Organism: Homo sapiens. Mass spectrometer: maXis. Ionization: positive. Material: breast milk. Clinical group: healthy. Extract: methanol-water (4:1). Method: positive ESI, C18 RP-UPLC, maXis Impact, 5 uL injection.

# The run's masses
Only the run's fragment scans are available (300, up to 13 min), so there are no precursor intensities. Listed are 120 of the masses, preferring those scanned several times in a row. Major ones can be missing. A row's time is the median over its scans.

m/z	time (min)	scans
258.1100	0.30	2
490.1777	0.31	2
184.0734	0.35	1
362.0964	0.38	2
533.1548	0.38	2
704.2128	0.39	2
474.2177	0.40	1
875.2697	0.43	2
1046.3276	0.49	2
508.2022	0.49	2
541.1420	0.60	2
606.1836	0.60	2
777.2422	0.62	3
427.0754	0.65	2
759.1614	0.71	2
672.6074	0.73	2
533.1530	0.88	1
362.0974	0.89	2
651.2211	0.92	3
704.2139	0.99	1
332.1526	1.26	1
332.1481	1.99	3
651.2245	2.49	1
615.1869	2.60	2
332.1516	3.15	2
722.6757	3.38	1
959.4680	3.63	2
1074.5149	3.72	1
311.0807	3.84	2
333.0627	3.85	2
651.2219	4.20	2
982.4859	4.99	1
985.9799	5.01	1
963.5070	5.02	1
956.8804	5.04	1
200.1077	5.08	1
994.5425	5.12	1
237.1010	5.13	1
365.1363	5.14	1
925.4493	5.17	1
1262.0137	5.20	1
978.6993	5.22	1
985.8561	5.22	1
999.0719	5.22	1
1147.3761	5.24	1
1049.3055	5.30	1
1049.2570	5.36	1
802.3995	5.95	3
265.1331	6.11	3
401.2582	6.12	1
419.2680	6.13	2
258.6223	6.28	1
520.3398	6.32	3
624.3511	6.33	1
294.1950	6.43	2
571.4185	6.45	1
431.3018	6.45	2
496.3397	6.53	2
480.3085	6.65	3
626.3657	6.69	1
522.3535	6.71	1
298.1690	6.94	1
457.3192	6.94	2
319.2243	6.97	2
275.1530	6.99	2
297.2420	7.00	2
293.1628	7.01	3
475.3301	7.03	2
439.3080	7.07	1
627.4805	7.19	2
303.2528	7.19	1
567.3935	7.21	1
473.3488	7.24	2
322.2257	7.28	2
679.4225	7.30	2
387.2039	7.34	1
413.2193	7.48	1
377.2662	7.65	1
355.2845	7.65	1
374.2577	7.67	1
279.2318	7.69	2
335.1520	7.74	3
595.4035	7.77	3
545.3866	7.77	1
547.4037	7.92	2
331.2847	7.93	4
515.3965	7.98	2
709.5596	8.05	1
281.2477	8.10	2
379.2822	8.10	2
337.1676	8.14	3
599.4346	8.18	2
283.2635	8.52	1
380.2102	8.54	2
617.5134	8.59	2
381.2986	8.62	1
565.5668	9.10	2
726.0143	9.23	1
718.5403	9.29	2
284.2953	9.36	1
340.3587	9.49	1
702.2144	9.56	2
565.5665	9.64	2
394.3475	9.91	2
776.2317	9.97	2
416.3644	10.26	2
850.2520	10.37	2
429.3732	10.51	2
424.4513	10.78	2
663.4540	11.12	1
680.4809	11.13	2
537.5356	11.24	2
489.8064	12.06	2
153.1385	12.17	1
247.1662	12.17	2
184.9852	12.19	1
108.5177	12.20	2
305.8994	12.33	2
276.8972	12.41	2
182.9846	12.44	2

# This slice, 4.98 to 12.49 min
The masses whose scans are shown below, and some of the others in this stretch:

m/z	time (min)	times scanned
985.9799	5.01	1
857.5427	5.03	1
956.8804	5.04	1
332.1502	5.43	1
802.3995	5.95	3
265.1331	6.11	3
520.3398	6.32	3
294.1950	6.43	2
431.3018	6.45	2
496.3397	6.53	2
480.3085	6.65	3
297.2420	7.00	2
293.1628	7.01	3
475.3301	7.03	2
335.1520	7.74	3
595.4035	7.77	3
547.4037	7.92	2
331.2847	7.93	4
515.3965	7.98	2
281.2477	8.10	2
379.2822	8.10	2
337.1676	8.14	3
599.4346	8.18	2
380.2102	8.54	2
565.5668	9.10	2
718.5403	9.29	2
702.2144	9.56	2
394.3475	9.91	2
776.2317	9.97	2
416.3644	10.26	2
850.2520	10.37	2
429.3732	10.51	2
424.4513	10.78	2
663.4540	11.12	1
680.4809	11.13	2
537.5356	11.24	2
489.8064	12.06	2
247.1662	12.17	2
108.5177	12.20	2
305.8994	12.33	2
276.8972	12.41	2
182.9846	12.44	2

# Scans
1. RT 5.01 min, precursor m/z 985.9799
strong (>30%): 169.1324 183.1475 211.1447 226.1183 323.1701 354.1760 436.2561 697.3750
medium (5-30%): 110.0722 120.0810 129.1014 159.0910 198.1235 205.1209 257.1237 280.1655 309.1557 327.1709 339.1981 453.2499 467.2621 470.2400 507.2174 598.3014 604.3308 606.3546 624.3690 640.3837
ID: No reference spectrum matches. Formula: undetermined. By mass alone: 159.0910 C10H11N2+, 120.0810 C8H10N+. Often a marker: 159.0910 (tryptophan immonium), 120.0810 (phenylalanine immonium); isomers are possible.

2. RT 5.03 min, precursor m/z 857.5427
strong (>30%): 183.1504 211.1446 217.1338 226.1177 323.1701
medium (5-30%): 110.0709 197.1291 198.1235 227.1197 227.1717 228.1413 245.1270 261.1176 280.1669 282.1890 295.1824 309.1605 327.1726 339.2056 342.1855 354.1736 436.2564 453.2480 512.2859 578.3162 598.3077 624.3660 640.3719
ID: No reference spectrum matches. Formula: undetermined. By mass alone: 110.0709 C5H8N3+. Often a marker: 110.0709 (histidine immonium); isomers are possible.

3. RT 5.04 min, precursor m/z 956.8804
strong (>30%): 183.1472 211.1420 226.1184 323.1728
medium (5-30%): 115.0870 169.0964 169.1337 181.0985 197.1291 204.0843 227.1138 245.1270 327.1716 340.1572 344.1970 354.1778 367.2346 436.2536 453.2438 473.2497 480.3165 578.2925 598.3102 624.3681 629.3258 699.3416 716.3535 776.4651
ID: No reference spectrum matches. Formula: undetermined. By mass alone: 169.1337 C9H17N2O+, 115.0870 C5H11N2O+.

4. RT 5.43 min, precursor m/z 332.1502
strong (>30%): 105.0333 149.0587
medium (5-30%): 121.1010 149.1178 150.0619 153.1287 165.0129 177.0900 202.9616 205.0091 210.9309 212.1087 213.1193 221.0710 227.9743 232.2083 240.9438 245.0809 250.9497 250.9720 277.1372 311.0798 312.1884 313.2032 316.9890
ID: Best ion formula, uncertain: C18H22NO5+.
Candidates for C18H18O5 [M+NH4]+, with the chance of each:
  Diethylene glycol dibenzoate, O=C(OCCOCCOC(=O)c1ccccc1)c1ccccc1, p=0.24
  not listed, p=0.76
Peak assignments:
  245.0809 C14H13O4+ (C4H9NO lost)
  177.0900 C11H13O2+
  149.0587 C9H9O2+
  121.1010 C9H13+
  105.0333 C7H5O+

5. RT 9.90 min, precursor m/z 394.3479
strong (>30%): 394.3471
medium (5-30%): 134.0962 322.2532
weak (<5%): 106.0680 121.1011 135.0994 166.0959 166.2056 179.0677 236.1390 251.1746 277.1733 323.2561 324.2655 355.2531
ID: Likely DODPA, CC(C)(C)CC(C)(C)c1ccc(Nc2ccc(C(C)(C)CC(C)(C)C)cc2)cc1 or a close isomer (C28H43N, [M+H]+). Likely class: Benzene and substituted derivatives. A better scan would help confirm this.
Candidates for C28H43N [M+H]+, with the chance of each:
  DODPA, CC(C)(C)CC(C)(C)c1ccc(Nc2ccc(C(C)(C)CC(C)(C)C)cc2)cc1, p=0.43
  CCCCCC(C)(C)c1ccc(Nc2ccc(C(C)(C)CCCCC)cc2)cc1, p=0.12
  CCC(C)(C)C(C)(C)c1ccc(Nc2ccc(C(C)(C)C(C)(C)CC)cc2)cc1, p=0.04
  CCCC(C)C(C)(C)c1ccc(Nc2ccc(C(C)(C)C(C)CCC)cc2)cc1, p=0.03
  not listed, p=0.38
Peak assignments:
  394.3471 C28H44N+ precursor
  322.2532 C23H32N+ (C5H12 lost)
  134.0962 C9H12N+

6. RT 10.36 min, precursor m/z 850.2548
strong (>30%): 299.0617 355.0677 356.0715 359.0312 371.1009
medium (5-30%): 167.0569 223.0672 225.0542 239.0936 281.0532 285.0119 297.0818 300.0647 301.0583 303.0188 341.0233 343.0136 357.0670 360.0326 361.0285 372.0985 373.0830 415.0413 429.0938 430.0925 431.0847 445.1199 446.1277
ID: Reads as siloxane background ion.

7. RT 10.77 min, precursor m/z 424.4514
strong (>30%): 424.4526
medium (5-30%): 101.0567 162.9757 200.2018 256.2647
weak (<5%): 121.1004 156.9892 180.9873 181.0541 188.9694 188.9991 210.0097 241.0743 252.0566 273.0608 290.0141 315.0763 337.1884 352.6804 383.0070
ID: Best ion formula, uncertain: C28H58NO+. A better scan would help confirm this.

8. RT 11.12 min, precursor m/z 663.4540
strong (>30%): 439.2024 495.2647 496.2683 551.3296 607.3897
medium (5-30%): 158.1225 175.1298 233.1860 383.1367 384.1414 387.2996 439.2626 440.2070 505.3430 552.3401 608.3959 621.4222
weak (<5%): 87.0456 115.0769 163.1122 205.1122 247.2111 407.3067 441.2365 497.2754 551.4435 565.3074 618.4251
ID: Likely Tris(2,4-di-tert-butylphenyl)phosphate, CC(C)(C)c1ccc(OP(=O)(Oc2ccc(C(C)(C)C)cc2C(C)(C)C)Oc2ccc(C(C)(C)C)cc2C(C)(C)C)c(C(C)(C)C)c1 (C42H63O4P, [M+H]+). Likely class: Organic phosphoric acids and derivatives.
Candidates for C42H63O4P [M+H]+, with the chance of each:
  Tris(2,4-di-tert-butylphenyl)phosphate, CC(C)(C)c1ccc(OP(=O)(Oc2ccc(C(C)(C)C)cc2C(C)(C)C)Oc2ccc(C(C)(C)C)cc2C(C)(C)C)c(C(C)(C)C)c1, p=0.80
  not listed, p=0.20
Peak assignments:
  607.3897 C38H56O4P+ (C4H8 lost)
  551.3296 C34H48O4P+
  505.3430 C30H50O4P+
  495.2647 C30H40O4P+
  439.2024 C26H32O4P+

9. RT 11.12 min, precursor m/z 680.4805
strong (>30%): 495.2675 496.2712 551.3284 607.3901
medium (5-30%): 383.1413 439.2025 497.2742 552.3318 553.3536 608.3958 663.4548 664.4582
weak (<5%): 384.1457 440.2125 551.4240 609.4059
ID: Appears at about the same time as scan 8, and the two masses fit one molecule, C42H63O4P, as [M+H]+ there and [M+NH4]+ here. Likely Tris(2,4-di-tert-butylphenyl)phosphate, CC(C)(C)c1ccc(OP(=O)(Oc2ccc(C(C)(C)C)cc2C(C)(C)C)Oc2ccc(C(C)(C)C)cc2C(C)(C)C)c(C(C)(C)C)c1 (C42H63O4P, [M+NH4]+). Likely class: Organic phosphoric acids and derivatives.
Candidates for C42H63O4P [M+NH4]+, with the chance of each:
  Tris(2,4-di-tert-butylphenyl)phosphate, CC(C)(C)c1ccc(OP(=O)(Oc2ccc(C(C)(C)C)cc2C(C)(C)C)Oc2ccc(C(C)(C)C)cc2C(C)(C)C)c(C(C)(C)C)c1, p=0.80
  not listed, p=0.20
Peak assignments:
  664.4582 C42H65O4P+•
  663.4548 C42H64O4P+ (NH3 lost)
  609.4059 C38H58O4P+ (C4H9N lost)
  607.3901 C38H56O4P+ (C4H11N lost)
  551.3284 C34H48O4P+
  495.2675 C30H40O4P+
  439.2025 C26H32O4P+
  383.1413 C22H24O4P+

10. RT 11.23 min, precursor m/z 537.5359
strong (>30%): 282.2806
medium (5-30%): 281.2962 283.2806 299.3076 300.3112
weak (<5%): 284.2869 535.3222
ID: Ion formula C34H69N2O2+; adduct and structure open. A better scan would help confirm this.

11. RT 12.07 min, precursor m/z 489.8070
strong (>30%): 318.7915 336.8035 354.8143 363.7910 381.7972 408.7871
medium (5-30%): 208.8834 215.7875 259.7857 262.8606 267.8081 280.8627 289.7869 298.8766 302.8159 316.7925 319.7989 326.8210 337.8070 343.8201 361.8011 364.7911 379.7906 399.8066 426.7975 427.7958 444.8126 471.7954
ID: Reads as inorganic or metal-containing ion. A better scan would help confirm this.

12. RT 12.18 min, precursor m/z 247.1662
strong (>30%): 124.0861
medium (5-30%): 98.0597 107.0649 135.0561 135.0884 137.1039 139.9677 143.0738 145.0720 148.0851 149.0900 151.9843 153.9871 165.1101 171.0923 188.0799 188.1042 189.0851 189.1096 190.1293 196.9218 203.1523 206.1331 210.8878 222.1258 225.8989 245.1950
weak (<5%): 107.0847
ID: Ion formula C12H19N6+; adduct and structure open. A better scan would help confirm this.
Peak assignments:
  124.0861 C6H10N3+
  107.0847 C8H11+

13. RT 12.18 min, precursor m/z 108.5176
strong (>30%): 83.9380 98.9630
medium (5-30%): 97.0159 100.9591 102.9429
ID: Reads as inorganic or metal-containing ion. A better scan would help confirm this.

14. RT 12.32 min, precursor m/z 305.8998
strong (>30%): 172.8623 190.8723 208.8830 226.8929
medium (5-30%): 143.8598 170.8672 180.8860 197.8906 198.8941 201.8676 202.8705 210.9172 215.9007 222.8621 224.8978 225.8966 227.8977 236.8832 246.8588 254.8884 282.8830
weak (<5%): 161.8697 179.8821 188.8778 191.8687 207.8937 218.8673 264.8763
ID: Reads as inorganic or metal-containing ion.

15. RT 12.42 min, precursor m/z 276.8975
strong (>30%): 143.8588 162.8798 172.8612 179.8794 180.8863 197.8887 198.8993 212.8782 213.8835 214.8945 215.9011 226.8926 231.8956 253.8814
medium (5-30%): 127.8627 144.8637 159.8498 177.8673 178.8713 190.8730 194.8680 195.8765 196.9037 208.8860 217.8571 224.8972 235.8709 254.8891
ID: Reads as inorganic or metal-containing ion.

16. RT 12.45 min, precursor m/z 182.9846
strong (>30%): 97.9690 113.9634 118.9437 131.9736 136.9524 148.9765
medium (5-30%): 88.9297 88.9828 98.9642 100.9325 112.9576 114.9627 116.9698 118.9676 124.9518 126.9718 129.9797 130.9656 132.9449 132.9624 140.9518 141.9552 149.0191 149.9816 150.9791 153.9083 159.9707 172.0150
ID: Reads as inorganic or metal-containing ion.

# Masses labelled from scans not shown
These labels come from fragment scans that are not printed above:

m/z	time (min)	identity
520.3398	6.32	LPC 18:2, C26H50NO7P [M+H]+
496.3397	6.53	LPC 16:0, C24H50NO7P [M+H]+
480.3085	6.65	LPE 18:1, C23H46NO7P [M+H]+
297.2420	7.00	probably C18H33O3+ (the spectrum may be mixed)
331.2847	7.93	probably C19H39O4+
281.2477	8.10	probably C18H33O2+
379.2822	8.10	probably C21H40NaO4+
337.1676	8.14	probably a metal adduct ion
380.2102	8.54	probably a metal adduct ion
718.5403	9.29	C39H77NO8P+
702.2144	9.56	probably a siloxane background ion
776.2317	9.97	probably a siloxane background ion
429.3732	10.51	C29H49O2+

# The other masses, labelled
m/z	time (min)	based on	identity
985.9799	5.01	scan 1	unlabelled
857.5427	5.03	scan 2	unlabelled
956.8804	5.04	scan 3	unlabelled
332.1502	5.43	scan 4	tentatively C18H22NO5+
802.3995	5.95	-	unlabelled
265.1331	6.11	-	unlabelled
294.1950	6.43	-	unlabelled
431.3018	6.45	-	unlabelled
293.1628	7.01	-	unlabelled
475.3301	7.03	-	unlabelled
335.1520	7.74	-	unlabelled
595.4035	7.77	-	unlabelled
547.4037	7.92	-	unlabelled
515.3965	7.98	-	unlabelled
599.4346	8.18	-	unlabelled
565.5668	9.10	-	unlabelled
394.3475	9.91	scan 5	likely DODPA or an isomer, C28H43N [M+H]+, usually a lab contaminant
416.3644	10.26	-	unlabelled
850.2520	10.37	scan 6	probably a siloxane background ion
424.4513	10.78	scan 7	tentatively C28H58NO+
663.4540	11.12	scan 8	likely Tris(2,4-di-tert-butylphenyl)phosphate, C42H63O4P [M+H]+, usually a lab contaminant
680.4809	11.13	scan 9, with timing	probably [M+NH4]+ of the molecule that gives 663.4540 (likely Tris(2,4-di-tert-butylphenyl)phosphate), usually a lab contaminant
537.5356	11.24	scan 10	probably C34H69N2O2+
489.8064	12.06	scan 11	probably an inorganic or metal-containing ion
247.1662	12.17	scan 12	probably C12H19N6+
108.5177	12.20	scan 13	probably an inorganic or metal-containing ion
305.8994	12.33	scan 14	probably an inorganic or metal-containing ion
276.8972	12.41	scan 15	probably an inorganic or metal-containing ion
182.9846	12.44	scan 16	probably an inorganic or metal-containing ion

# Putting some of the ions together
- At 11.12 min, 2 masses probably come from one molecule, likely Tris(2,4-di-tert-butylphenyl)phosphate (C42H63O4P), usually a lab contaminant: 663.4540 [M+H]+ and 680.4809 [M+NH4]+.